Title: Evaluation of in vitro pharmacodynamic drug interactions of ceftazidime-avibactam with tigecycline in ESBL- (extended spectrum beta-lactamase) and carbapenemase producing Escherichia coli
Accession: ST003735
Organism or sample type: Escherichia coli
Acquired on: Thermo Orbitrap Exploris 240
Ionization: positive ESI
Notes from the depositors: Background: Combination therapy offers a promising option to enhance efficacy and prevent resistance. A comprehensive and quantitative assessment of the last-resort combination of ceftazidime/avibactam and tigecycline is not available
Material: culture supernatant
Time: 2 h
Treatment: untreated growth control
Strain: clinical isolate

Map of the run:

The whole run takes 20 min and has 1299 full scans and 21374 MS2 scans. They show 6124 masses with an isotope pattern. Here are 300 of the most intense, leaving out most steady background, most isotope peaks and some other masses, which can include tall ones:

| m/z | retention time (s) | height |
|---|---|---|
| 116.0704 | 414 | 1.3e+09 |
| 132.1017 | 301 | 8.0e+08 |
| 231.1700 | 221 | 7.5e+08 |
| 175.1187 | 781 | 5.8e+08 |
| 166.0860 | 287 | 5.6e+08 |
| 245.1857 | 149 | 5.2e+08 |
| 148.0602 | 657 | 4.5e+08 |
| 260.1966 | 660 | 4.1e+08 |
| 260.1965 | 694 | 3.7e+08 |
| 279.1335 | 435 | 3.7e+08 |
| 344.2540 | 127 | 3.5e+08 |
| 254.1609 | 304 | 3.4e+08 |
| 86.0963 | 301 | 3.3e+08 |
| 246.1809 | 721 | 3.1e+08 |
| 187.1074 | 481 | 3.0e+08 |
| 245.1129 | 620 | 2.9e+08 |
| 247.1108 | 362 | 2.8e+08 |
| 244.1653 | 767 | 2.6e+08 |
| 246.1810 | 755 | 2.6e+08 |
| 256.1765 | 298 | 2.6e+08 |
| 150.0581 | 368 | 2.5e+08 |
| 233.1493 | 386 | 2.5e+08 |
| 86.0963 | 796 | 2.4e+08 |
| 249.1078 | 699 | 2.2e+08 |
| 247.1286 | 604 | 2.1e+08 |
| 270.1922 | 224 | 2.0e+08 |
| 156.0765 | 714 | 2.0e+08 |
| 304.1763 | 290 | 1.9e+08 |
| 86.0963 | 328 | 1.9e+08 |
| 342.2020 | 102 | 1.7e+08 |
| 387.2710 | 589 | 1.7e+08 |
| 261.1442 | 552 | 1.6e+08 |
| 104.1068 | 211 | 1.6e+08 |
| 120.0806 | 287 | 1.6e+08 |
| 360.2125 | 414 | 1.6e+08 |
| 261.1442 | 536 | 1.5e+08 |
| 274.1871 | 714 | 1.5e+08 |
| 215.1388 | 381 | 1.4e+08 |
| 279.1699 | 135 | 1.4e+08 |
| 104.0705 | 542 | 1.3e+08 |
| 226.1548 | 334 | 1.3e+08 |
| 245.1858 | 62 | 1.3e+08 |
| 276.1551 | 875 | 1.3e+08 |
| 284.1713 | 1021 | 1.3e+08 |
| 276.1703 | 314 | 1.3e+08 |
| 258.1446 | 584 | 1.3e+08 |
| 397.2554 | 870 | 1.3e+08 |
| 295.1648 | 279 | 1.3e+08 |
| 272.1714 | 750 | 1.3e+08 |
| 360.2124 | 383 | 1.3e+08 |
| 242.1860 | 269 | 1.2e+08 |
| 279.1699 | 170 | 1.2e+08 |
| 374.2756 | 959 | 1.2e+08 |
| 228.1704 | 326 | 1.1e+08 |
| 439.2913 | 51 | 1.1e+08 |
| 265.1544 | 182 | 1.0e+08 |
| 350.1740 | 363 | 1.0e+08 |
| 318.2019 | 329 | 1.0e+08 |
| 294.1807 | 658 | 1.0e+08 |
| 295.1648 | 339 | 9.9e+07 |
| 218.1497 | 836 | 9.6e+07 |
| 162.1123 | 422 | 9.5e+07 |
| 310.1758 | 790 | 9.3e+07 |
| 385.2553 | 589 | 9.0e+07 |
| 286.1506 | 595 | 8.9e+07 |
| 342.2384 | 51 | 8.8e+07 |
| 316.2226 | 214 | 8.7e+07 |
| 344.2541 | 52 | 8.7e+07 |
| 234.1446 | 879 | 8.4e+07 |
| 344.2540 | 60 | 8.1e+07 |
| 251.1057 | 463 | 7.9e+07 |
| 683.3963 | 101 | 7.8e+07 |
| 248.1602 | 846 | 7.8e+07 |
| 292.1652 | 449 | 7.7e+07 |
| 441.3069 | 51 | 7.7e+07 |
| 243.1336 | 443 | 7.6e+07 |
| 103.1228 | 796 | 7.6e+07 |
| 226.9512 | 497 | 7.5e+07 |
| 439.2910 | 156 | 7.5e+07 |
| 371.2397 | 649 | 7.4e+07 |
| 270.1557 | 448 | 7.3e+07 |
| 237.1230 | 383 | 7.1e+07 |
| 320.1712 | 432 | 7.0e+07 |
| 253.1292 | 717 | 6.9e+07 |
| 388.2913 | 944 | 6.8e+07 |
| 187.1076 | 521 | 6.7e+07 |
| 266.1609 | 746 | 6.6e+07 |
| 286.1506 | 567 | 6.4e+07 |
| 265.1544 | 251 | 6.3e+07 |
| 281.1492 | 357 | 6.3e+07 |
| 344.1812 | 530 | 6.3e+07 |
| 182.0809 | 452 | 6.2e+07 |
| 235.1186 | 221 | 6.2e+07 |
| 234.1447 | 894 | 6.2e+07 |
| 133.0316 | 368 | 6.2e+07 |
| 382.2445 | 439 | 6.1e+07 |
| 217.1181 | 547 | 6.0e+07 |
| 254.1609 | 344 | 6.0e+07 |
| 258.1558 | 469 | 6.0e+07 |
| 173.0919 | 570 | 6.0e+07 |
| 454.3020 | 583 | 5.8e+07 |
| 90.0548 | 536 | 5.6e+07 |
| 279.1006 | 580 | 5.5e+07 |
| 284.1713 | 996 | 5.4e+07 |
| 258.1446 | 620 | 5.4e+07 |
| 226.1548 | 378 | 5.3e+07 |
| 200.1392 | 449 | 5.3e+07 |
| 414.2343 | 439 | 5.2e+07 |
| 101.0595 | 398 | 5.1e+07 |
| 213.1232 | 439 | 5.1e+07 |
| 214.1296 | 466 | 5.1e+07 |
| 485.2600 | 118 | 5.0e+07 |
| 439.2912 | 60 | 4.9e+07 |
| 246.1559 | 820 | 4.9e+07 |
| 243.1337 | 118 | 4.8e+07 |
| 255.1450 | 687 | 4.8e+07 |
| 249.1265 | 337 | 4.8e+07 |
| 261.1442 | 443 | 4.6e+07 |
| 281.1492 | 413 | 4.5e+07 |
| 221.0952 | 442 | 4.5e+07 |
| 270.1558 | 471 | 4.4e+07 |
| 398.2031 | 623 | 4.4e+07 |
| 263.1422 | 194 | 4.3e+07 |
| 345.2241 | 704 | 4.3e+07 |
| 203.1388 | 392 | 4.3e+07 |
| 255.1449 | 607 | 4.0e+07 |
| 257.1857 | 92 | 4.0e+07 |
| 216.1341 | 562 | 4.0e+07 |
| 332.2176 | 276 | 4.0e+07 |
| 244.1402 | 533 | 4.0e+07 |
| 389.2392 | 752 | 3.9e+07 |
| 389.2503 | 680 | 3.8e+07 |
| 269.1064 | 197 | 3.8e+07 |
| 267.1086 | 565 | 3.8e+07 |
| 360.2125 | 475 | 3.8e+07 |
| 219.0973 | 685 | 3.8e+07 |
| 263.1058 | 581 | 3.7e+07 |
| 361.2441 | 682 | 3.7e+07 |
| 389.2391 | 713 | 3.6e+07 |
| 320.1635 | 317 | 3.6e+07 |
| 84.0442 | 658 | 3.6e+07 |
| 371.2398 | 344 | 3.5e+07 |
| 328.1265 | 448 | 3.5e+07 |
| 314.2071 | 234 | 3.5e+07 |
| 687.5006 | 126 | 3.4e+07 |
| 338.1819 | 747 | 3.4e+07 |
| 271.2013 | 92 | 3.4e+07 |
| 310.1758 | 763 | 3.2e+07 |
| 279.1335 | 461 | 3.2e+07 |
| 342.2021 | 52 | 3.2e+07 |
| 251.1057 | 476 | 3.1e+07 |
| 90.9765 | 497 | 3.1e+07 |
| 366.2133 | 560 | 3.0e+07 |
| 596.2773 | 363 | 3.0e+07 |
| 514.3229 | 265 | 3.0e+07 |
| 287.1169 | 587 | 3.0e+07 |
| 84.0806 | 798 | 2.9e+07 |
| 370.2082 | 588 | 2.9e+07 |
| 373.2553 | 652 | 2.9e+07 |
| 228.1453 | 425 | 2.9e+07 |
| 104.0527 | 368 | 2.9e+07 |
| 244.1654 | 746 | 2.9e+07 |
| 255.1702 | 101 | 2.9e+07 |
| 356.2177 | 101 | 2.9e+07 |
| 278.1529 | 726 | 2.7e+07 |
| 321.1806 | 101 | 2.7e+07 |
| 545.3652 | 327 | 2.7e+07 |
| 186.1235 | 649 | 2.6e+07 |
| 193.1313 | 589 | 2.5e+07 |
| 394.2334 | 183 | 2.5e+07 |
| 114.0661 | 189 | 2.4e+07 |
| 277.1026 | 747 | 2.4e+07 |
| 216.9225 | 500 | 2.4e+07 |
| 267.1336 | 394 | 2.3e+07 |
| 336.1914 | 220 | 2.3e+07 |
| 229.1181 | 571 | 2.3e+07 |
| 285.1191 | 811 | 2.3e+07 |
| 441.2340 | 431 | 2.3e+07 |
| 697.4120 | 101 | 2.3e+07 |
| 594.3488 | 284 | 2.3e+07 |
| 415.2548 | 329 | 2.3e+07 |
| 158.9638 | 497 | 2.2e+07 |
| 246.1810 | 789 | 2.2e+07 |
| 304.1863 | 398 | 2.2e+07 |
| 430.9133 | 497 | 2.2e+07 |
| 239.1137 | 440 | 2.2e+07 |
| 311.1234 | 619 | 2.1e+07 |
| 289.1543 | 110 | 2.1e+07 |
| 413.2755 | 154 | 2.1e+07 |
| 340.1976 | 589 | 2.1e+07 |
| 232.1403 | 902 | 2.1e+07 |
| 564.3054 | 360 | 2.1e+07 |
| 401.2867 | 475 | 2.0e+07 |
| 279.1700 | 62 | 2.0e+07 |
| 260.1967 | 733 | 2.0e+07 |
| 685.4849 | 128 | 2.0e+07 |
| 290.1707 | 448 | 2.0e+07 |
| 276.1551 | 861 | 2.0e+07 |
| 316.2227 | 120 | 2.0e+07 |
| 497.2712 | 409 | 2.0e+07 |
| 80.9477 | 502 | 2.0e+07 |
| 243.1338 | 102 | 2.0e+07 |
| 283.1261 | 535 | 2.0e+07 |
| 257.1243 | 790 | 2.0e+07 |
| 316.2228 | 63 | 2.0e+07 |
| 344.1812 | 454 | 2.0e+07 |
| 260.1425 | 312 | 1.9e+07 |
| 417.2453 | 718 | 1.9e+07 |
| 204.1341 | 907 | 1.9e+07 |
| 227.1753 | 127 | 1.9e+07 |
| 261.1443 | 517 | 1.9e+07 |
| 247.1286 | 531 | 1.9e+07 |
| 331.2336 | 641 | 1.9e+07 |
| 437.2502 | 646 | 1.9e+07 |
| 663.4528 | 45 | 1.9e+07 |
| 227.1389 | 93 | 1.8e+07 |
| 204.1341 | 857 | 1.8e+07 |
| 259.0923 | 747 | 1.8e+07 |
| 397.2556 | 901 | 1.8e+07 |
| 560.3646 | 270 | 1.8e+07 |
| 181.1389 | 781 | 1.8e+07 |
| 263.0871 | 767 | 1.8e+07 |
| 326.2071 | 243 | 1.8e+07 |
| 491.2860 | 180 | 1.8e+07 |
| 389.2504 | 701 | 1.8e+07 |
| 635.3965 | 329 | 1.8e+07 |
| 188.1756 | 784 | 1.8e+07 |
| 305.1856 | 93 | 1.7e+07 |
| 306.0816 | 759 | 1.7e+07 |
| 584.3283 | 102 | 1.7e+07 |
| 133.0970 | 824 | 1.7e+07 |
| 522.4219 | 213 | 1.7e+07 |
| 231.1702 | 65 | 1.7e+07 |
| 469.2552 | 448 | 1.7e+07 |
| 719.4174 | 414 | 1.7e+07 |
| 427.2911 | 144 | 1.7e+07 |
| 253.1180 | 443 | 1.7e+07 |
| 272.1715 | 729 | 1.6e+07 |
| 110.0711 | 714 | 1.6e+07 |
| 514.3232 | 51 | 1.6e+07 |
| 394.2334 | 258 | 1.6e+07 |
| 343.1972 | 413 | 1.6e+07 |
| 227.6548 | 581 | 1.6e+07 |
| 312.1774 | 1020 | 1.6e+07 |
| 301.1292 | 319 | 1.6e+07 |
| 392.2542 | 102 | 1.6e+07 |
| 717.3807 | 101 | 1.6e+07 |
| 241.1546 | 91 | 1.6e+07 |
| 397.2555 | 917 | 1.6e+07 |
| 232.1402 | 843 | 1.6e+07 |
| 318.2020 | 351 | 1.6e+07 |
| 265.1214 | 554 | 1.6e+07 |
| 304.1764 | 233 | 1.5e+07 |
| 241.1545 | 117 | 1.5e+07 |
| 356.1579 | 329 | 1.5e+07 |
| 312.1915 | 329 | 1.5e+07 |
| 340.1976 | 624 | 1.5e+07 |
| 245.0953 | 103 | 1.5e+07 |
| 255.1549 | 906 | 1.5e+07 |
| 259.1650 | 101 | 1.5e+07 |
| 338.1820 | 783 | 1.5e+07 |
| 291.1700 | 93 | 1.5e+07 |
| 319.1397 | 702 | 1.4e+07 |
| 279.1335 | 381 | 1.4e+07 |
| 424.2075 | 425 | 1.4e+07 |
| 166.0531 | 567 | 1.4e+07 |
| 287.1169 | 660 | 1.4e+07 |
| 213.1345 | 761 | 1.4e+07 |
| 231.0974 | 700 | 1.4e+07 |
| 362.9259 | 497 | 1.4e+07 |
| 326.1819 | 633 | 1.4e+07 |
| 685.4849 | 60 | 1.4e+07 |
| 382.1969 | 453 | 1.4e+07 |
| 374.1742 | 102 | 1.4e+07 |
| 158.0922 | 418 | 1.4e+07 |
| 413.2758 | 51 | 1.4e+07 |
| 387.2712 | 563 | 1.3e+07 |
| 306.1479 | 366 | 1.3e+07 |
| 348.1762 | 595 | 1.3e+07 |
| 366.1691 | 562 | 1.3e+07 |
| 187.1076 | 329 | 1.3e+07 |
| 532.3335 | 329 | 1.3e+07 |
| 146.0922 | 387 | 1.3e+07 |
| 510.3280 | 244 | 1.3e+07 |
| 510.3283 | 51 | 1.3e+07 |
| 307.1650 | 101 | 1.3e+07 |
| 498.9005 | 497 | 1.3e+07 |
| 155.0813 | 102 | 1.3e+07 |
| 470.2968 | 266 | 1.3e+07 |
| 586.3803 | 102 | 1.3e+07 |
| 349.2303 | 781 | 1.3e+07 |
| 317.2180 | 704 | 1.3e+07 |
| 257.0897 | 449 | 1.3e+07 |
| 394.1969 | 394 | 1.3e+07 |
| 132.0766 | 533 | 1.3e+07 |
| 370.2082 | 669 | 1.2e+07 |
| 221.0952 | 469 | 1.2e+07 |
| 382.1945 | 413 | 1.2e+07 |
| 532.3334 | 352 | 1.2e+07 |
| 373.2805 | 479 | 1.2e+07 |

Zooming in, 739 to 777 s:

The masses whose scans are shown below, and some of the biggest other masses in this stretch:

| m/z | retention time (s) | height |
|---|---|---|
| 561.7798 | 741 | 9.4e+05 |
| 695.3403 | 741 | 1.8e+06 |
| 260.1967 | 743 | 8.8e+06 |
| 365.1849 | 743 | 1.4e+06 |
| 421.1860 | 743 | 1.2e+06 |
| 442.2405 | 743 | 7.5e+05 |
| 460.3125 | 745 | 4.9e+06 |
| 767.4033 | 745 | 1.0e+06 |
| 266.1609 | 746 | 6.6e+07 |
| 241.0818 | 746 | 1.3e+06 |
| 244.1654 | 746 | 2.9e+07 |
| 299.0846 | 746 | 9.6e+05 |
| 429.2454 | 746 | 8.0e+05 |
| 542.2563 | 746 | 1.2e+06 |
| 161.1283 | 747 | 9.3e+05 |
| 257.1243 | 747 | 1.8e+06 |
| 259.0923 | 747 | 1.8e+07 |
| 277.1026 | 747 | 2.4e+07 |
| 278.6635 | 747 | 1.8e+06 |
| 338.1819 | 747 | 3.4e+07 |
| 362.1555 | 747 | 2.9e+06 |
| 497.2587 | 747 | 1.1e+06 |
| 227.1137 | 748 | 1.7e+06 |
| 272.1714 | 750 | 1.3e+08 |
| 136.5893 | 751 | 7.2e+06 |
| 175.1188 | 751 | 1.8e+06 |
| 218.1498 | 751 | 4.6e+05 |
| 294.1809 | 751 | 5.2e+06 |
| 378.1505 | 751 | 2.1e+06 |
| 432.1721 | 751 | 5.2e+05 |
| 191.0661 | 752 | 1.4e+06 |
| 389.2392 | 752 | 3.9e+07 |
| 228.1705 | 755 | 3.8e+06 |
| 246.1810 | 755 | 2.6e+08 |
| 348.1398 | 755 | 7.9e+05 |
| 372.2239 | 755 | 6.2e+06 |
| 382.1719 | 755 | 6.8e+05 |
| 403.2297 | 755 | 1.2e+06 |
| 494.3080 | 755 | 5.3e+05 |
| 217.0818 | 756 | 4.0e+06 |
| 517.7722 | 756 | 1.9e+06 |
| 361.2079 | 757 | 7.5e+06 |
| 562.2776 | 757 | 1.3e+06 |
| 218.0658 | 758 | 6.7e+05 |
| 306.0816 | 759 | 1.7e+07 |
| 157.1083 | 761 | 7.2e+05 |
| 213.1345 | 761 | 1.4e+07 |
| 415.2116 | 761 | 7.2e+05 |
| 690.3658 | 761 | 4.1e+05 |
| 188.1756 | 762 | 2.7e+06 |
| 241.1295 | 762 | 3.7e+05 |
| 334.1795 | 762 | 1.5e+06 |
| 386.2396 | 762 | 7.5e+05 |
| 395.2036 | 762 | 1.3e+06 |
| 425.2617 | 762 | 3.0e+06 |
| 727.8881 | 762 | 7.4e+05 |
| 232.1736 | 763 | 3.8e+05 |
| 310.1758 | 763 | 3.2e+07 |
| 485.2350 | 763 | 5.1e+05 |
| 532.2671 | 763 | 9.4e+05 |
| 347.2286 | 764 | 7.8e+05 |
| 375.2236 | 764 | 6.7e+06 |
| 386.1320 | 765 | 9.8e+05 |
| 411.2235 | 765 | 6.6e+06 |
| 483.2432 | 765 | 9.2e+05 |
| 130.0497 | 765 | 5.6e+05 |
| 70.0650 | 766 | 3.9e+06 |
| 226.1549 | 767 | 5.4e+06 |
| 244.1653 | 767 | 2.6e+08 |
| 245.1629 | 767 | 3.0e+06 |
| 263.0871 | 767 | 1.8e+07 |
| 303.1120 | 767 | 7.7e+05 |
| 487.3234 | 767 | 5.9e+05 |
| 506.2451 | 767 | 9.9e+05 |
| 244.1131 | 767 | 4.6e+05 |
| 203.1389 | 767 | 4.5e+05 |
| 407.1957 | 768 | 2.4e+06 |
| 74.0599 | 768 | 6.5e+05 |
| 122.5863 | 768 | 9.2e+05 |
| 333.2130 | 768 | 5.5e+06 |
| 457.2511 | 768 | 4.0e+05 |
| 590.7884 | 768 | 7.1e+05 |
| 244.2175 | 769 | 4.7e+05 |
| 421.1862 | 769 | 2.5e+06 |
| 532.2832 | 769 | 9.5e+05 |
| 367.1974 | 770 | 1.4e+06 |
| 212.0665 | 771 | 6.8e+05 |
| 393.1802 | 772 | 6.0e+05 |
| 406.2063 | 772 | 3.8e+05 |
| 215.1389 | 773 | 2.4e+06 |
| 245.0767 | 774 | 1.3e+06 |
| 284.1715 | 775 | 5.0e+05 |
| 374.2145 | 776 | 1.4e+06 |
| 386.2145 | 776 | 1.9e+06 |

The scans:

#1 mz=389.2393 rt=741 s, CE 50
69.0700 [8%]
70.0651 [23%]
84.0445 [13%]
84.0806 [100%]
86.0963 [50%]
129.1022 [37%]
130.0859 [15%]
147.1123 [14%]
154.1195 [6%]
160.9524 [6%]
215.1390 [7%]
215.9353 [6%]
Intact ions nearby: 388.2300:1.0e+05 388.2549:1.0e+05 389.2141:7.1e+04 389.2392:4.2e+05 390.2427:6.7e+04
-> Tentatively Lys-Ile-Glu, CCC(C)C(NC(=O)C(N)CCCCN)C(=O)NC(CCC(=O)O)C(=O)O or a related isomer (C17H32N4O6, [M+H]+). Class: Polypeptides.
Structure candidates for C17H32N4O6 [M+H]+, most likely first:
- 0.30 Lys-Ile-Glu, CCC(C)C(NC(=O)C(N)CCCCN)C(=O)NC(CCC(=O)O)C(=O)O
- 0.11 Lys-Leu-Glu, CC(C)CC(NC(=O)C(N)CCCCN)C(=O)NC(CCC(=O)O)C(=O)O
- 0.59 none of these
Fragment ions:
- 69.0700 C5H9+
- 70.0651 C4H8N+
- 84.0445 C4H6NO+
- 84.0806 C5H10N+
- 86.0963 C5H12N+
- 129.1022 C6H13N2O+
- 130.0859 C6H12NO2+
- 147.1123 C6H15N2O2+
- 215.1390 C10H19N2O3+

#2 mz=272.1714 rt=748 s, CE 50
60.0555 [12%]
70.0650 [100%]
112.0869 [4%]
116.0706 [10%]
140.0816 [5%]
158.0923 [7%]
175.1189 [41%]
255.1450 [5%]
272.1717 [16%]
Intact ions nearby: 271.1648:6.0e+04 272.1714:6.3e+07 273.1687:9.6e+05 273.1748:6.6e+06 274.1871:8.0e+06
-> Ion C11H22N5O3+, likely [M+H]+ of C11H21N5O3; structure open.
Structure candidates for C11H21N5O3 [M+H]+, most likely first:
- 0.40 NC(N)=NCCCC(N)C(=O)N1CCCC1C(=O)O
- 0.07 Prolylarginine, N=C(N)NCCCC(NC(=O)C1CCCN1)C(=O)O
- 0.53 none of these
Fragment ions:
- 70.0650 C4H8N+
- 112.0869 C5H10N3+
- 116.0706 C5H10NO2+
- 140.0816 C6H10N3O+
- 158.0923 C6H12N3O2+
- 175.1189 C6H15N4O2+ (C5H7NO lost)
- 255.1450 C11H19N4O3+ (NH3 lost)
- 272.1717 C11H22N5O3+ precursor

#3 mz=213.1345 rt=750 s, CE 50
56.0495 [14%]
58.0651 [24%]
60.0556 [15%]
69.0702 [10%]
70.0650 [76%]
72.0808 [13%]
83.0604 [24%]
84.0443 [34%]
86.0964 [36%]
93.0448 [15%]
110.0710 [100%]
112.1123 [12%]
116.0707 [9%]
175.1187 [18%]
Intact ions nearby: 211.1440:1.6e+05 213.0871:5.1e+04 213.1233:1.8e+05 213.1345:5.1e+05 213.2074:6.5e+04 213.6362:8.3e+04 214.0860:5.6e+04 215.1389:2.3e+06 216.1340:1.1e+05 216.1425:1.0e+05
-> Ion C9H17N4O2+, likely [M+H]+ of C9H16N4O2; structure open.
Structure candidates for C9H16N4O2 [M+H]+, most likely first:
- 0.13 3-aminopropyl (2S)-2-amino-3-(1H-imidazol-5-yl)propanoate, NCCCOC(=O)C(N)Cc1cnc[nH]1
- 0.06 NC(Cc1cnc[nH]1)C(=O)NCCCO (in silico)
- 0.81 none of these
Fragment ions:
- 56.0495 C3H6N+
- 58.0651 C3H8N+
- 69.0702 C5H9+
- 70.0650 C4H8N+
- 72.0808 C4H10N+
- 83.0604 C4H7N2+
- 84.0443 C4H6NO+
- 86.0964 C5H12N+
- 93.0448 C5H5N2+
- 110.0710 C5H8N3+
- 112.1123 C7H14N+
- 116.0707 C5H10NO2+ (C4H7N3 lost)
- 175.1187 C6H15N4O2+ (C3H2 lost)

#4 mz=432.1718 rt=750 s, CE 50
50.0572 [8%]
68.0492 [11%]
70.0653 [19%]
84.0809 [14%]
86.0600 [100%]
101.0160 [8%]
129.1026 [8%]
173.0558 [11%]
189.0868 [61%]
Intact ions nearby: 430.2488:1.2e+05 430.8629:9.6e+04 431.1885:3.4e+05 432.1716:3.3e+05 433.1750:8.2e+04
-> Ion C16H26N5O9+, likely [M+H]+ of C16H25N5O9; structure open.
Fragment ions:
- 68.0492 C4H6N+
- 70.0653 C4H8N+
- 84.0809 C5H10N+
- 86.0600 C4H8NO+
- 129.1026 C6H13N2O+
- 173.0558 C6H9N2O4+
- 189.0868 C7H13N2O4+

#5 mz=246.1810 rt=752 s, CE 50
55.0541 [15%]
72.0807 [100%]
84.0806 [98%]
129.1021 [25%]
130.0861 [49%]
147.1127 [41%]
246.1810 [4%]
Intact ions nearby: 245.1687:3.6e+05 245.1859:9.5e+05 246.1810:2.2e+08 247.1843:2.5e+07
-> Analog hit: Lysyl-Isoleucine | CCC(C)C(NC(=O)C(N)CCCCN)C(=O)O | [M+H]+ | delta -14.0157 | -CH2. That gives C11H23N3O3 ([M+H]+). The formula is firmer than the structure.
Fragment ions:
- 55.0541 C4H7+
- 72.0807 C4H10N+
- 84.0806 C5H10N+
- 129.1021 C6H13N2O+
- 130.0861 C6H12NO2+
- 147.1127 C6H15N2O2+ (C5H9NO lost)
- 246.1810 C11H24N3O3+ precursor

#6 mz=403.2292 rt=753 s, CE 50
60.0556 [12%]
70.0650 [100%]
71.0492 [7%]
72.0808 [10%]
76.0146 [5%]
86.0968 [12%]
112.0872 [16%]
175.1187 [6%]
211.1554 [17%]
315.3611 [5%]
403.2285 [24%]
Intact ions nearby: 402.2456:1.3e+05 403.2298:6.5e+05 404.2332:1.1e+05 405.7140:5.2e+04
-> Ion C16H31N6O6+, likely [M+H]+ of C16H30N6O6; structure open.
Fragment ions:
- 70.0650 C4H8N+
- 71.0492 C4H7O+
- 72.0808 C4H10N+
- 86.0968 C5H12N+
- 112.0872 C5H10N3+
- 175.1187 C6H15N4O2+
- 211.1554 C10H19N4O+
- 403.2285 C16H31N6O6+ precursor

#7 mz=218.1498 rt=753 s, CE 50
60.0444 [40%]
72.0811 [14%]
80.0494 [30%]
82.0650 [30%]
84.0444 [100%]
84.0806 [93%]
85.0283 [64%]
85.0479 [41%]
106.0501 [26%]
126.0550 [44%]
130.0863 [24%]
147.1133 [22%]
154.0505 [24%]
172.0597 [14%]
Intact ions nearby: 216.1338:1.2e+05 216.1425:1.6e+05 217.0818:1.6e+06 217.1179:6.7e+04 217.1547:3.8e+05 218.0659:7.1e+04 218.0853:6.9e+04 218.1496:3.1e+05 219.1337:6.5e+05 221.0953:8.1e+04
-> Ion formula C9H20N3O3+; adduct and structure open. Class: Carboxylic acids and derivatives.
Fragment ions:
- 60.0444 C2H6NO+
- 72.0811 C4H10N+
- 80.0494 C5H6N+
- 82.0650 C5H8N+
- 84.0444 C4H6NO+
- 84.0806 C5H10N+
- 85.0283 C4H5O2+
- 106.0501 C3H8NO3+
- 126.0550 C6H8NO2+
- 130.0863 C6H12NO2+ (C3H8N2O lost)
- 147.1133 C6H15N2O2+ (C3H5NO lost)

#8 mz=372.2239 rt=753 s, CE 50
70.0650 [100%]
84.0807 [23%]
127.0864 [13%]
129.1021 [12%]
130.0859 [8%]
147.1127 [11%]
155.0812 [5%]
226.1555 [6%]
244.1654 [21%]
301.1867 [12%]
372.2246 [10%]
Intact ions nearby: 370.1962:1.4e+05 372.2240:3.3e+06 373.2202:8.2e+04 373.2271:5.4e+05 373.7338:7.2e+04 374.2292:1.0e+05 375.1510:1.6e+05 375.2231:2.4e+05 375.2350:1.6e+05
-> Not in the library, but it fragments like alanylprolyllysine (CC(N)C(=O)N1CCCC1C(=O)NC(CCCCN)C(=O)O) offset by +57.0215 = +C2H3NO. Formula C16H29N5O5, [M+H]+. The scaffold is a hypothesis.
Fragment ions:
- 70.0650 C4H8N+
- 84.0807 C5H10N+
- 127.0864 C6H11N2O+
- 129.1021 C6H13N2O+
- 130.0859 C6H12NO2+
- 147.1127 C6H15N2O2+
- 155.0812 C7H11N2O2+
- 226.1555 C11H20N3O2+
- 244.1654 C11H22N3O3+
- 301.1867 C13H25N4O4+ (C3H5NO lost)
- 372.2246 C16H30N5O5+ precursor

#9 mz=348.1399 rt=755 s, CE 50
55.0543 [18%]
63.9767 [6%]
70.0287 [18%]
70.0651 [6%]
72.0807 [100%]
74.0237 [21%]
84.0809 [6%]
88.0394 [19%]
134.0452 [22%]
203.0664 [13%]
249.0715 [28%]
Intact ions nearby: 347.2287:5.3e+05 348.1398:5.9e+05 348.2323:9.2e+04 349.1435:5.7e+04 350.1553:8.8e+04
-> Ion C13H22N3O8+, likely [M+H]+ of C13H21N3O8; structure open.
Fragment ions:
- 55.0543 C4H7+
- 70.0287 C3H4NO+
- 70.0651 C4H8N+
- 72.0807 C4H10N+
- 74.0237 C2H4NO2+
- 84.0809 C5H10N+
- 88.0394 C3H6NO2+
- 134.0452 C4H8NO4+
- 203.0664 C7H11N2O5+
- 249.0715 C8H13N2O7+ (C5H9NO lost)

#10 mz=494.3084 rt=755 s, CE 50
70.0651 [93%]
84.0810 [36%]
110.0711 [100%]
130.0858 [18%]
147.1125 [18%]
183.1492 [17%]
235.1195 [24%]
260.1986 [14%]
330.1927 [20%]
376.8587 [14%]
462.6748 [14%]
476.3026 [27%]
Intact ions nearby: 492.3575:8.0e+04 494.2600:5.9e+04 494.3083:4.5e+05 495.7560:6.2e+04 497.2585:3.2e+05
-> Ion C23H40N7O5+, likely [M+H]+ of C23H39N7O5; structure open. Class: Polypeptides.
Structure candidates for C23H39N7O5 [M+H]+, most likely first:
- 0.08 CC(C)CC(NC(=O)C1CCCN1C(=O)C(N)Cc1cnc[nH]1)C(=O)NC(CCCCN)C(=O)O (in silico)
- 0.06 CCC(C)C(NC(=O)C1CCCN1C(=O)C(N)Cc1cnc[nH]1)C(=O)NC(CCCCN)C(=O)O (in silico)
- 0.86 none of these
Fragment ions:
- 70.0651 C4H8N+
- 84.0810 C5H10N+
- 110.0711 C5H8N3+
- 130.0858 C6H12NO2+
- 147.1125 C6H15N2O2+
- 183.1492 C10H19N2O+
- 235.1195 C11H15N4O2+
- 330.1927 C17H24N5O2+

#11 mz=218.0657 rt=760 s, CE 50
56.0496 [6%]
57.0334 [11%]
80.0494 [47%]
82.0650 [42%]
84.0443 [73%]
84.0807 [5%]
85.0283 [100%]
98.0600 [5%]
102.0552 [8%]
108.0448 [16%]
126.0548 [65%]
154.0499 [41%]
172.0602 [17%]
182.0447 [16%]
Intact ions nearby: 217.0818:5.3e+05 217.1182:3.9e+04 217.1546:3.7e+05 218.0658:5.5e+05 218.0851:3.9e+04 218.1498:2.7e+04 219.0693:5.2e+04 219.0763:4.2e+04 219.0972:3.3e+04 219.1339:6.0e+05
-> Ion formula C8H12NO6+; adduct and structure open. Class: Carboxylic acids and derivatives.
Fragment ions:
- 56.0496 C3H6N+
- 57.0334 C3H5O+
- 80.0494 C5H6N+
- 82.0650 C5H8N+
- 84.0443 C4H6NO+
- 84.0807 C5H10N+
- 85.0283 C4H5O2+
- 98.0600 C5H8NO+
- 102.0552 C4H8NO2+
- 108.0448 C6H6NO+
- 126.0548 C6H8NO2+ (C2H4O4 lost)
- 154.0499 C7H8NO3+ (CH2O2 + H2O lost)
- 172.0602 C7H10NO4+ (CH2O2 lost)
- 182.0447 C8H8NO4+ (2 H2O lost)

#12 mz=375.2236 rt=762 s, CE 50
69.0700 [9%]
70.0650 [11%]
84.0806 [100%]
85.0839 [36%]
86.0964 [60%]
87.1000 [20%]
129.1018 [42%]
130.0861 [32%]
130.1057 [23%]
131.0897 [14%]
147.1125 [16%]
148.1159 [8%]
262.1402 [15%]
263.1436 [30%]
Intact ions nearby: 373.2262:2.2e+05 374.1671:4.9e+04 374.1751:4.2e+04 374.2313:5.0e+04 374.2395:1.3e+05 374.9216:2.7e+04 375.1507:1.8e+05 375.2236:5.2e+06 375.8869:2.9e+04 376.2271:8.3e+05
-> Ion C16H31N4O6+, likely [M+H]+ of C16H30N4O6; structure open. Class: Polypeptides.
Fragment ions:
- 69.0700 C5H9+
- 70.0650 C4H8N+
- 84.0806 C5H10N+
- 86.0964 C5H12N+
- 129.1018 C6H13N2O+
- 130.0861 C6H12NO2+
- 147.1125 C6H15N2O2+
- 262.1402 C10H20N3O5+

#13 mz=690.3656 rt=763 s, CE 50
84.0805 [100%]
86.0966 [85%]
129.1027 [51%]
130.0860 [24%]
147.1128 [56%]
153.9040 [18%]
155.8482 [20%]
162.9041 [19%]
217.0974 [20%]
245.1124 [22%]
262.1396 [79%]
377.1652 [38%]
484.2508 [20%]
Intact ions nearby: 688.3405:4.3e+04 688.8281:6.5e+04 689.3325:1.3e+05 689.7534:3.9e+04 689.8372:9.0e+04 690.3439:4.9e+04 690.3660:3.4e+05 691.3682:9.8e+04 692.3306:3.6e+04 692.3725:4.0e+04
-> Ion C29H52N7O12+, likely [M+H]+ of C29H51N7O12; structure open.
Fragment ions:
- 84.0805 C5H10N+
- 86.0966 C5H12N+
- 129.1027 C6H13N2O+
- 130.0860 C6H12NO2+
- 147.1128 C6H15N2O2+
- 217.0974 C12H13N2O2+
- 245.1124 C10H17N2O5+
- 262.1396 C10H20N3O5+

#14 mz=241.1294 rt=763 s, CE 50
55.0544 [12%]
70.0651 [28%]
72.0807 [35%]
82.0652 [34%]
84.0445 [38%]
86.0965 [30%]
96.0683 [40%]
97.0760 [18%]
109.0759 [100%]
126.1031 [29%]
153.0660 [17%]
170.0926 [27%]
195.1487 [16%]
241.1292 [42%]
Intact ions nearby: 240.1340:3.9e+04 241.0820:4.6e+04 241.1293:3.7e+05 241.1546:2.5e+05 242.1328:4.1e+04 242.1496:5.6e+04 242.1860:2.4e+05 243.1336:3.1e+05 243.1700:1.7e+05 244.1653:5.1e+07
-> Ion C10H17N4O3+, likely [M+H]+ of C10H16N4O3; structure open.
Fragment ions:
- 55.0544 C4H7+
- 70.0651 C4H8N+
- 72.0807 C4H10N+
- 82.0652 C5H8N+
- 84.0445 C4H6NO+
- 86.0965 C5H12N+
- 97.0760 C5H9N2+
- 109.0759 C6H9N2+
- 126.1031 C6H12N3+
- 153.0660 C7H9N2O2+ (C3H8N2O lost)
- 170.0926 C7H12N3O2+ (C3H5NO lost)
- 241.1292 C10H17N4O3+ precursor

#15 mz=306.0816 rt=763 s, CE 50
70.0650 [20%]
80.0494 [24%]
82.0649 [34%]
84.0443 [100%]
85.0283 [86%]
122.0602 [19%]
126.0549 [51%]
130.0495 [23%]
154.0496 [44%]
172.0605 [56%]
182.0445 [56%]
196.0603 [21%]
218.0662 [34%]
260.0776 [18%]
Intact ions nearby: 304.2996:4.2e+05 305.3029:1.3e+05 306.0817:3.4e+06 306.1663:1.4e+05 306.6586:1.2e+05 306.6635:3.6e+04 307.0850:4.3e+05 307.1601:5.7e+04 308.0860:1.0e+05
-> Ion C11H16NO9+, likely [M+H]+ of C11H15NO9; structure open. Class: Carboxylic acids and derivatives.
Fragment ions:
- 70.0650 C4H8N+
- 80.0494 C5H6N+
- 82.0649 C5H8N+
- 84.0443 C4H6NO+
- 85.0283 C4H5O2+
- 122.0602 C7H8NO+
- 126.0549 C6H8NO2+
- 130.0495 C5H8NO3+
- 154.0496 C7H8NO3+
- 172.0605 C7H10NO4+
- 182.0445 C8H8NO4+
- 196.0603 C9H10NO4+
- 218.0662 C8H12NO6+ (C3H4O3 lost)

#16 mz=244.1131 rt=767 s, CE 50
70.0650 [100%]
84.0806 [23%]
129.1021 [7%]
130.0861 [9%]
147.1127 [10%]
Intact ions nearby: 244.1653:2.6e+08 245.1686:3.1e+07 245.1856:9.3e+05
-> Low-mass fragments fit 130.0861 C6H12NO2+, 129.1021 C6H13N2O+, 84.0806 C5H10N+, 70.0650 C4H8N+. Candidate ion formulas, none certain: C15H15FNO+, score 0.12. The spectrum may be mixed.

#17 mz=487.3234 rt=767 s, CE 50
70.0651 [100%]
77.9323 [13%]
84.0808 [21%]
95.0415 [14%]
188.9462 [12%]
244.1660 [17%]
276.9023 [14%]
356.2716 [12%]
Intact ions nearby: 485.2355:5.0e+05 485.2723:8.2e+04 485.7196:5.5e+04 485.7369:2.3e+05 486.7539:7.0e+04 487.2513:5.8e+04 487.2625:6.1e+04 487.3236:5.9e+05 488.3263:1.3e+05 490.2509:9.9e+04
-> Best ion formula, uncertain: C22H43N6O6+.
Structure candidates for C11H21N3O3 [2M+H]+, most likely first:
- 0.19 prolyllysine, NCCCCC(NC(=O)C1CCCN1)C(=O)O
- 0.09 N6-Prolyl-Lysine, NC(CCCCNC(=O)C1CCCN1)C(=O)O
- 0.05 Lysylproline, NCCCCC(N)C(=O)N1CCCC1C(=O)O
- 0.67 none of these
Fragment ions:
- 70.0651 C4H8N+
- 84.0808 C5H10N+
- 244.1660 C11H22N3O3+

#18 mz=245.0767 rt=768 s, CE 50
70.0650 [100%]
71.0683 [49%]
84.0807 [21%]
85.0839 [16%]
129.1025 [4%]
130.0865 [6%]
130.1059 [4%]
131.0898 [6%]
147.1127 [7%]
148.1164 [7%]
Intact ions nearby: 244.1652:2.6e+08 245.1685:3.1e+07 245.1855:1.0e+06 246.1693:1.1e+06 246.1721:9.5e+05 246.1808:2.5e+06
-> Best ion formula, uncertain: C9H13N2O6+. The spectrum may be mixed.
Structure candidates for C9H12N2O6 [M+H]+, most likely first:
- 0.10 PyroGlu-Asp, O=C(O)CC(NC(=O)C1CCC(=O)N1)C(=O)O
- 0.90 none of these
Fragment ions:
- 70.0650 C4H8N+
- 84.0807 C5H10N+
- 129.1025 C6H13N2O+
- 130.0865 C6H12NO2+

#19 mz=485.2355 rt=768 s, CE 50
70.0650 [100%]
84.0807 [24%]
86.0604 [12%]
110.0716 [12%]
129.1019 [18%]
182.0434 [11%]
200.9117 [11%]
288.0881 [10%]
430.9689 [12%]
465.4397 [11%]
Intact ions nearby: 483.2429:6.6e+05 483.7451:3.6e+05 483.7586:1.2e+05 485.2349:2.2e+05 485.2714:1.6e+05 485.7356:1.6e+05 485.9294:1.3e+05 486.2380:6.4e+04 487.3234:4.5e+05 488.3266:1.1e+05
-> Best ion formula, uncertain: C20H33N6O8+.
Fragment ions:
- 70.0650 C4H8N+
- 84.0807 C5H10N+
- 86.0604 C4H8NO+
- 110.0716 C5H8N3+
- 129.1019 C6H13N2O+
- 182.0434 C6H6N4O3+•

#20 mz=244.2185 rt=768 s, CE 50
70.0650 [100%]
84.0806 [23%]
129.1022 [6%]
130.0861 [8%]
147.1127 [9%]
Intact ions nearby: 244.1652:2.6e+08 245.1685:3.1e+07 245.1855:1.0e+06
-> No confident match or formula. The spectrum may be mixed.

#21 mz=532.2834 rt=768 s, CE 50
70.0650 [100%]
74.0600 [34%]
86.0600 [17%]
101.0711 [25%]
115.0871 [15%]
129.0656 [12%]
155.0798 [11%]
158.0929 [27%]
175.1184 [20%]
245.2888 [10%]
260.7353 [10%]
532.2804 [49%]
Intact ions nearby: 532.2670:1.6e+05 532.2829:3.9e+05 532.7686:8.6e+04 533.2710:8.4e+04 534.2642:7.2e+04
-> Best ion formula, uncertain: C20H38N9O8+. Class: Polypeptides.
Fragment ions:
- 70.0650 C4H8N+
- 74.0600 C3H8NO+
- 86.0600 C4H8NO+
- 101.0711 C4H9N2O+
- 115.0871 C5H11N2O+
- 129.0656 C5H9N2O2+
- 155.0798 C5H9N5O+•
- 158.0929 C6H12N3O2+
- 175.1184 C6H15N4O2+
- 532.2804 C20H38N9O8+ precursor

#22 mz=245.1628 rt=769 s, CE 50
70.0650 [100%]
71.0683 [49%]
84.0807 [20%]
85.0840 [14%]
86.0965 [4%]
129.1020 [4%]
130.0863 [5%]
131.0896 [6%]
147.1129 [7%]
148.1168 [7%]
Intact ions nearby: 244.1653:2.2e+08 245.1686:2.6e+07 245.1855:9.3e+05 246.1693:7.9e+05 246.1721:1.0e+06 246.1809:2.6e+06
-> Low-mass fragments fit 147.1129 C6H15N2O2+, 84.0807 C5H10N+, 70.0650 C4H8N+. The spectrum may be mixed.

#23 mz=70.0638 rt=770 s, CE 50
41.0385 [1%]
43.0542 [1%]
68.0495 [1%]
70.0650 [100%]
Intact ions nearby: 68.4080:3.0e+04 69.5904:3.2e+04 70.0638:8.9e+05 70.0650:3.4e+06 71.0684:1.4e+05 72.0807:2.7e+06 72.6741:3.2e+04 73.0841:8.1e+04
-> Best ion formula, uncertain: C4H8N+.
Fragment ions:
- 41.0385 C3H5+ (CH3N lost)
- 43.0542 C3H7+ (HCN lost)
- 70.0650 C4H8N+ precursor

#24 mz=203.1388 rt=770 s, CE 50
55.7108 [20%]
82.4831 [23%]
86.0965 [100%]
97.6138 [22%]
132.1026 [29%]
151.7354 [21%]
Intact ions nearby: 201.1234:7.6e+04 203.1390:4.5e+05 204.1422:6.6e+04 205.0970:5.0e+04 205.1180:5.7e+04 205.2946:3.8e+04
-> Ion C9H19N2O3+, likely [M+H]+ of C9H18N2O3; structure open. Class: Carboxylic acids and derivatives.
Structure candidates for C9H18N2O3 [M+H]+, most likely first:
- 0.39 Ala-Leu, CC(C)CC(NC(=O)C(C)N)C(=O)O
- 0.10 Ala-Ile, CCC(C)C(NC(=O)C(C)N)C(=O)O
- 0.51 none of these
Fragment ions:
- 86.0965 C5H12N+
- 132.1026 C6H14NO2+ (C3H5NO lost)

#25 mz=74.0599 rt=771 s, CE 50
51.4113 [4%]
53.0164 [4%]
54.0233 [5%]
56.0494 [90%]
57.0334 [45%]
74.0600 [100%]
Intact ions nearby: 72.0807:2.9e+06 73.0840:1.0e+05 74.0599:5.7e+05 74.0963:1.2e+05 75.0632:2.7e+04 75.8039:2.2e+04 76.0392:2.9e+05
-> Ion C3H8NO+, likely [M+H]+ of C3H7NO; structure open.
Structure candidates for C3H7NO [M+H]+, most likely first:
- 0.14 Aminoacetone, CC(=O)CN
- 0.08 Propanamide, CCC(N)=O
- 0.06 2-aminoprop-2-en-1-ol, C=C(N)CO
- 0.04 3-Aminopropanal, NCCC=O
- 0.68 none of these
Fragment ions:
- 56.0494 C3H6N+ (H2O lost)
- 57.0334 C3H5O+ (NH3 lost)
- 74.0600 C3H8NO+ precursor

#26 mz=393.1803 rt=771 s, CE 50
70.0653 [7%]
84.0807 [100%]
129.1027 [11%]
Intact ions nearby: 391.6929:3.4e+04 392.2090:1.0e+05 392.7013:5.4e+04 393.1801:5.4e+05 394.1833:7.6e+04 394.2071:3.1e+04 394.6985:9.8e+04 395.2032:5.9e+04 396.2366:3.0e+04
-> Tentatively Lys-Met-Asp, CSCCC(NC(=O)C(N)CCCCN)C(=O)NC(CC(=O)O)C(=O)O or a related isomer (C15H28N4O6S, [M+H]+).
Fragment ions:
- 70.0653 C4H8N+
- 84.0807 C5H10N+
- 129.1027 C6H13N2O+

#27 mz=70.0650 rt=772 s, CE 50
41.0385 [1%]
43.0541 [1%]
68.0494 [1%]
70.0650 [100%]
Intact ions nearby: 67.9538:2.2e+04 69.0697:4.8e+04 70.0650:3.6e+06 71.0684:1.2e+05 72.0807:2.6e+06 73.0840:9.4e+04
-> Ion formula C4H8N+; adduct and structure open. Possibly formed in the source.
Fragment ions:
- 41.0385 C3H5+ (CH3N lost)
- 43.0541 C3H7+ (HCN lost)
- 70.0650 C4H8N+ precursor

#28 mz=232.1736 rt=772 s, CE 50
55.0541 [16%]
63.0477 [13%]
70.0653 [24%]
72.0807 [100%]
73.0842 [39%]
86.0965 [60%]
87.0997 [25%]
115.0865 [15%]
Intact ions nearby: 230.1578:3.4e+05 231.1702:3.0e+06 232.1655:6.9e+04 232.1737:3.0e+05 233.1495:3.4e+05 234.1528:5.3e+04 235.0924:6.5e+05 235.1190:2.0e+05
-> Tentatively ValylIsoleucine, CCC(C)C(NC(=O)C(N)C(C)C)C(=O)O or a related isomer (C11H22N2O3, [M+H]+). Class: Carboxylic acids and derivatives. The selected precursor is its M+1 isotope peak.

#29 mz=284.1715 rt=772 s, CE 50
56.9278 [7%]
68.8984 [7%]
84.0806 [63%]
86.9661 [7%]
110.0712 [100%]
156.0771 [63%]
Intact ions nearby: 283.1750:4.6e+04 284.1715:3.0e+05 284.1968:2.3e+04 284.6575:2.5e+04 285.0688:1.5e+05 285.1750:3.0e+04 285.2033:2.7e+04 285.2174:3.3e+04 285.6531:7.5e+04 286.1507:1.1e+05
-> Likely lysylhistidine, NCCCCC(N)C(=O)NC(Cc1cnc[nH]1)C(=O)O or a close isomer (C12H21N5O3, [M+H]+).
Fragment ions:
- 84.0806 C5H10N+
- 110.0712 C5H8N3+
- 156.0771 C6H10N3O2+

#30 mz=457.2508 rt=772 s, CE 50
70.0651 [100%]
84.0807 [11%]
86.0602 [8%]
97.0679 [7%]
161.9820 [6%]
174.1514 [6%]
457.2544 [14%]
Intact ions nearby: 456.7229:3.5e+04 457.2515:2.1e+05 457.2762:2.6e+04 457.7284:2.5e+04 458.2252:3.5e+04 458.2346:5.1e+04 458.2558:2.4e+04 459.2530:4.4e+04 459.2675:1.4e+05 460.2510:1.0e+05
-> Best ion formula, uncertain: C18H33N8O6+. This ion alone may not settle the call.
Fragment ions:
- 70.0651 C4H8N+
- 84.0807 C5H10N+
- 86.0602 C4H8NO+
- 457.2544 C18H33N8O6+ precursor

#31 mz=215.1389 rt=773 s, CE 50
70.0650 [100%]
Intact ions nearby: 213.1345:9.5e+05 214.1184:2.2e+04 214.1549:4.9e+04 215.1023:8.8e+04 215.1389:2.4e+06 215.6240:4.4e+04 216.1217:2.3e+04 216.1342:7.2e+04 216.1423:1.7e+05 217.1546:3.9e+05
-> Likely H-Pro-Val-OH, CC(C)C(NC(=O)C1CCCN1)C(=O)O or a close isomer (C10H18N2O3, [M+H]+).
Fragment ions:
- 70.0650 C4H8N+

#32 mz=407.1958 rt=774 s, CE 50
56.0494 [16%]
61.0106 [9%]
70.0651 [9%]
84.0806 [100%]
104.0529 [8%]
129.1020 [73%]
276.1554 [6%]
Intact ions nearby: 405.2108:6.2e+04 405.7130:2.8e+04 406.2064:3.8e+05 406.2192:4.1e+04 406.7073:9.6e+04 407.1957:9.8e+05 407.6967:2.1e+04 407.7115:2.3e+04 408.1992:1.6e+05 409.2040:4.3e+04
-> Tentatively Lys-Glu-Met, CSCCC(NC(=O)C(CCC(=O)O)NC(=O)C(N)CCCCN)C(=O)O or a related isomer (C16H30N4O6S, [M+H]+). Class: Polypeptides.
Fragment ions:
- 56.0494 C3H6N+
- 61.0106 C2H5S+
- 70.0651 C4H8N+
- 84.0806 C5H10N+
- 104.0529 C4H10NS+
- 129.1020 C6H13N2O+
- 276.1554 C11H22N3O5+

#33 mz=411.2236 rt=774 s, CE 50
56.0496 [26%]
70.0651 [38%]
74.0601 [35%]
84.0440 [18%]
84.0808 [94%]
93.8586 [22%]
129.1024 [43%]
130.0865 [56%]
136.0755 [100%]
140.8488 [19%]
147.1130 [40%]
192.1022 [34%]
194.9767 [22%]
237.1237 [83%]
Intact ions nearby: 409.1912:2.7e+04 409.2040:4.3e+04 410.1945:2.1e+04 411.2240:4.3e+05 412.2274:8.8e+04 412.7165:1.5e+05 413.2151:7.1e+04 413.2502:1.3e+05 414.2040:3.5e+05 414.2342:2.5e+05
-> Likely Thr-Tyr-Lys, CC(O)C(N)C(=O)NC(Cc1ccc(O)cc1)C(=O)NC(CCCCN)C(=O)O or a close isomer (C19H30N4O6, [M+H]+). Class: Polypeptides.
Fragment ions:
- 56.0496 C3H6N+
- 70.0651 C4H8N+
- 74.0601 C3H8NO+
- 84.0440 C4H6NO+
- 84.0808 C5H10N+
- 129.1024 C6H13N2O+
- 130.0865 C6H12NO2+
- 136.0755 C8H10NO+
- 147.1130 C6H15N2O2+
- 192.1022 C11H14NO2+
- 237.1237 C12H17N2O3+

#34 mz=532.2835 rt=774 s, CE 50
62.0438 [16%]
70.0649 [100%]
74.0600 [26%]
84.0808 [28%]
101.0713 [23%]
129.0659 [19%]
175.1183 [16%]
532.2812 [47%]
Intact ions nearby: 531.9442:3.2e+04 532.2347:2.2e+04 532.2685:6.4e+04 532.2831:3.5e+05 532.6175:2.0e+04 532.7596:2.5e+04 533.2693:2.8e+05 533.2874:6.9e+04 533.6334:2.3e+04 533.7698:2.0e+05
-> Best ion formula, uncertain: C20H38N9O8+. This scan alone may not settle the call.
Fragment ions:
- 70.0649 C4H8N+
- 74.0600 C3H8NO+
- 84.0808 C5H10N+
- 101.0713 C4H9N2O+
- 129.0659 C5H9N2O2+
- 175.1183 C6H15N4O2+
- 532.2812 C20H38N9O8+ precursor

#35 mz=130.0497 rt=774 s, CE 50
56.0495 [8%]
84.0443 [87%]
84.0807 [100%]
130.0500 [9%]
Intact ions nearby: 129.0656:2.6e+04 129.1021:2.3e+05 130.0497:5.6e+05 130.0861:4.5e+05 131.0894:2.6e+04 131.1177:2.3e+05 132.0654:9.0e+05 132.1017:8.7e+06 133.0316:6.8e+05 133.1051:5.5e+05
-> Ion formula C5H8NO3+; adduct and structure open. Possibly formed in the source.

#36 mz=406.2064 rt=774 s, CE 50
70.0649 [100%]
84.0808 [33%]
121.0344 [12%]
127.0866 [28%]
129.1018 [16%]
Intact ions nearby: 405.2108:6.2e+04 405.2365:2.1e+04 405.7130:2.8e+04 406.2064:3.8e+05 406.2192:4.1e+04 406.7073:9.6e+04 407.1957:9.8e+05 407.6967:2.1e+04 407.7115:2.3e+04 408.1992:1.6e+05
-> Low-mass fragments fit 129.1018 C6H13N2O+, 127.0866 C6H11N2O+, 84.0808 C5H10N+, 70.0649 C4H8N+.

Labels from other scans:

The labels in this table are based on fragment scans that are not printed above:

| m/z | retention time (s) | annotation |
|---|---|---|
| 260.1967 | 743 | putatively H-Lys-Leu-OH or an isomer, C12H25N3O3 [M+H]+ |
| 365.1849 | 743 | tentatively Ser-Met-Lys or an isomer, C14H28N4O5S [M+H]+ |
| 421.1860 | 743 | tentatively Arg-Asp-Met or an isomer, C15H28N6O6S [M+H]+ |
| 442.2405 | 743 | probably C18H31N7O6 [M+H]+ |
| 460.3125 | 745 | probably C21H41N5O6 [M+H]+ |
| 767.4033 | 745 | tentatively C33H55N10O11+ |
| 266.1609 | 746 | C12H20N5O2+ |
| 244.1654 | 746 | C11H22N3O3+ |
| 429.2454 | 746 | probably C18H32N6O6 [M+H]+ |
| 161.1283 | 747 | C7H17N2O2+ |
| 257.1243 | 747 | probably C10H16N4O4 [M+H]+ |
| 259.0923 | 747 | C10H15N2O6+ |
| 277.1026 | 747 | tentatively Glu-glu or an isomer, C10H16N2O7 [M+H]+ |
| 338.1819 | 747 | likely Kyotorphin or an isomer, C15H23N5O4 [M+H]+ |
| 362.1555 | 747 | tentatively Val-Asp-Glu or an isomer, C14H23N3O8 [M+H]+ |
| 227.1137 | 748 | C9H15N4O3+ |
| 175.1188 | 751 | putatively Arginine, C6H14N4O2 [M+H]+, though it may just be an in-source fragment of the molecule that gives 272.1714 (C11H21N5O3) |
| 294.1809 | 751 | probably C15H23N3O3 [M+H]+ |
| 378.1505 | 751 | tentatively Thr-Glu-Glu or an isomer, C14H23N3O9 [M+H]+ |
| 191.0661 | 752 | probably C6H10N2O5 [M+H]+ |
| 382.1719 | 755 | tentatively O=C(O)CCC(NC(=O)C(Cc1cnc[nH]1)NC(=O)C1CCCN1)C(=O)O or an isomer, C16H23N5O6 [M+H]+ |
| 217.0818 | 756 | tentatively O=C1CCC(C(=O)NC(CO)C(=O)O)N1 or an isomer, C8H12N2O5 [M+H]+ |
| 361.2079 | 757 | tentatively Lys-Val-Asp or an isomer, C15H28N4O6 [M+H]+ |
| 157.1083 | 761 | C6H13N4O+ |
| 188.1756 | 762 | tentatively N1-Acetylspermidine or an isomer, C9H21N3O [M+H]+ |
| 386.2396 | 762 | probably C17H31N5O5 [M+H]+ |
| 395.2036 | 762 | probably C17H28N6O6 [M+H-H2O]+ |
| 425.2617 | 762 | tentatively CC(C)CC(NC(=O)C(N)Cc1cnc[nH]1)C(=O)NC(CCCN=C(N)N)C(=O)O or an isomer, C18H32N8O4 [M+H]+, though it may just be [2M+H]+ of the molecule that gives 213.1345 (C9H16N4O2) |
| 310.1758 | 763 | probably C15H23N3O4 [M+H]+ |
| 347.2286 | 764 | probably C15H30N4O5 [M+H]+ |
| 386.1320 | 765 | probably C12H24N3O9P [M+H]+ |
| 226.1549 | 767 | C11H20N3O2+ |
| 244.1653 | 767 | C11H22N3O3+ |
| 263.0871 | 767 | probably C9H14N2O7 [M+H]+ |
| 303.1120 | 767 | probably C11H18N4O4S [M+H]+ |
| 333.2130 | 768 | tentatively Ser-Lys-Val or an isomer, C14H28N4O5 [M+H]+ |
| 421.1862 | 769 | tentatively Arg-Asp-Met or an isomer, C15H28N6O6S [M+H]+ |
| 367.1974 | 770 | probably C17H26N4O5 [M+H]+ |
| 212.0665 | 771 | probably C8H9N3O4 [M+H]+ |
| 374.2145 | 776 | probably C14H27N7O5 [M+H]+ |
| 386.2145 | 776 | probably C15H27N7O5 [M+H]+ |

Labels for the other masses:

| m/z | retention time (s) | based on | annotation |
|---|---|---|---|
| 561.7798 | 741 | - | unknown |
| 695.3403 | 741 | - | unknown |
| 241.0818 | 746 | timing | probably [M+H-2H2O]+ of the molecule that gives 277.1026 (tentatively Glu-glu or an isomer) |
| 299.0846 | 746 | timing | probably [M+Na]+ of the molecule that gives 277.1026 (tentatively Glu-glu or an isomer) |
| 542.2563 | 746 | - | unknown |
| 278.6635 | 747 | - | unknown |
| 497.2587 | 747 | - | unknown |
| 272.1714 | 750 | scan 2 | probably C11H21N5O3 [M+H]+ |
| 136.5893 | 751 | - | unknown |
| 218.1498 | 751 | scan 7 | C9H20N3O3+ |
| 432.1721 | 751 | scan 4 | probably C16H25N5O9 [M+H]+ |
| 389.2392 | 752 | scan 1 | tentatively Lys-Ile-Glu or an isomer, C17H32N4O6 [M+H]+ |
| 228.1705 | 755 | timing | probably [M+H-H2O]+ of the molecule that gives 246.1810 (C11H23N3O3) |
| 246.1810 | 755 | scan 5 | probably C11H23N3O3 [M+H]+ |
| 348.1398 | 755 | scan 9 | probably C13H21N3O8 [M+H]+ |
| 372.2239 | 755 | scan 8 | probably C16H29N5O5 [M+H]+ |
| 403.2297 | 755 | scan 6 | probably C16H30N6O6 [M+H]+ |
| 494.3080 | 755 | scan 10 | probably C23H39N7O5 [M+H]+ |
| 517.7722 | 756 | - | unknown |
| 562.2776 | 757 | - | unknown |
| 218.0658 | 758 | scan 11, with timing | C8H12NO6+, probably an in-source fragment of the molecule that gives 306.0816 (C11H15NO9) |
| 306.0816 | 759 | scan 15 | probably C11H15NO9 [M+H]+ |
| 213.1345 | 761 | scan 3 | probably C9H16N4O2 [M+H]+ |
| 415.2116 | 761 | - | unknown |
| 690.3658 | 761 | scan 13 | probably C29H51N7O12 [M+H]+ |
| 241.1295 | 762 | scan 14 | probably C10H16N4O3 [M+H]+ |
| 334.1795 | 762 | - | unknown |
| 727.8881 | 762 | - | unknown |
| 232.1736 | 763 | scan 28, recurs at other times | perhaps an isotope peak of C11H23N2O3+ (perhaps background, or a peak's tail) |
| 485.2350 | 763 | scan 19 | tentatively C20H33N6O8+ |
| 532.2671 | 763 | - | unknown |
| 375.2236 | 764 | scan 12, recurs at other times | probably C16H30N4O6 [M+H]+ (perhaps background, or a peak's tail) |
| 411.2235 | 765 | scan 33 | likely Thr-Tyr-Lys or an isomer, C19H30N4O6 [M+H]+ |
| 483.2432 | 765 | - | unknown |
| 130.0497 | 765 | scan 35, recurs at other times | probably C5H8NO3+ (perhaps background, or a peak's tail) |
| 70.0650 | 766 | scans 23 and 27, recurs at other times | tentatively C4H8N+ (perhaps background, or a peak's tail) |
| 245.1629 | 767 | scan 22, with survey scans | probably an isotope peak of 244.1653 |
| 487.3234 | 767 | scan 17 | tentatively C22H43N6O6+ |
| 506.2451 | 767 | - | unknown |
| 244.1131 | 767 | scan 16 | unknown |
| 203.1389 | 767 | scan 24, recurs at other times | probably C9H18N2O3 [M+H]+ (perhaps background, or a peak's tail) |
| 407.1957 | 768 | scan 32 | tentatively Lys-Glu-Met or an isomer, C16H30N4O6S [M+H]+ |
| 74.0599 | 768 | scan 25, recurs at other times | probably C3H7NO [M+H]+ (perhaps background, or a peak's tail) |
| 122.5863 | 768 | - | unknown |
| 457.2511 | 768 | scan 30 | tentatively C18H33N8O6+ |
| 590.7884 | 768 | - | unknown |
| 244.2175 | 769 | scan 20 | unknown |
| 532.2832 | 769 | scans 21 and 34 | tentatively C20H38N9O8+ |
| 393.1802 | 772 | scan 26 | tentatively Lys-Met-Asp or an isomer, C15H28N4O6S [M+H]+ |
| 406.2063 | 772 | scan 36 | unknown |
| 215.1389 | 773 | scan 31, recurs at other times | likely H-Pro-Val-OH or an isomer, C10H18N2O3 [M+H]+ (perhaps background, or a peak's tail) |
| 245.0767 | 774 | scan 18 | tentatively C9H13N2O6+ (the spectrum may be mixed) |
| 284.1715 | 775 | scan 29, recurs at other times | likely lysylhistidine or an isomer, C12H21N5O3 [M+H]+ (perhaps background, or a peak's tail) |

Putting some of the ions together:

- At 747 s, 3 masses probably come from one molecule, tentatively Glu-glu or an isomer (C10H16N2O7): 277.1026 [M+H]+, 299.0846 [M+Na]+ and 241.0818 [M+H-2H2O]+.
- At 755 s, 2 masses probably come from one molecule, C11H23N3O3: 246.1810 [M+H]+ and 228.1705 [M+H-H2O]+.
- At 759 s, 2 masses probably come from one molecule, C11H15NO9: 306.0816 [M+H]+ and 218.0658 fragment.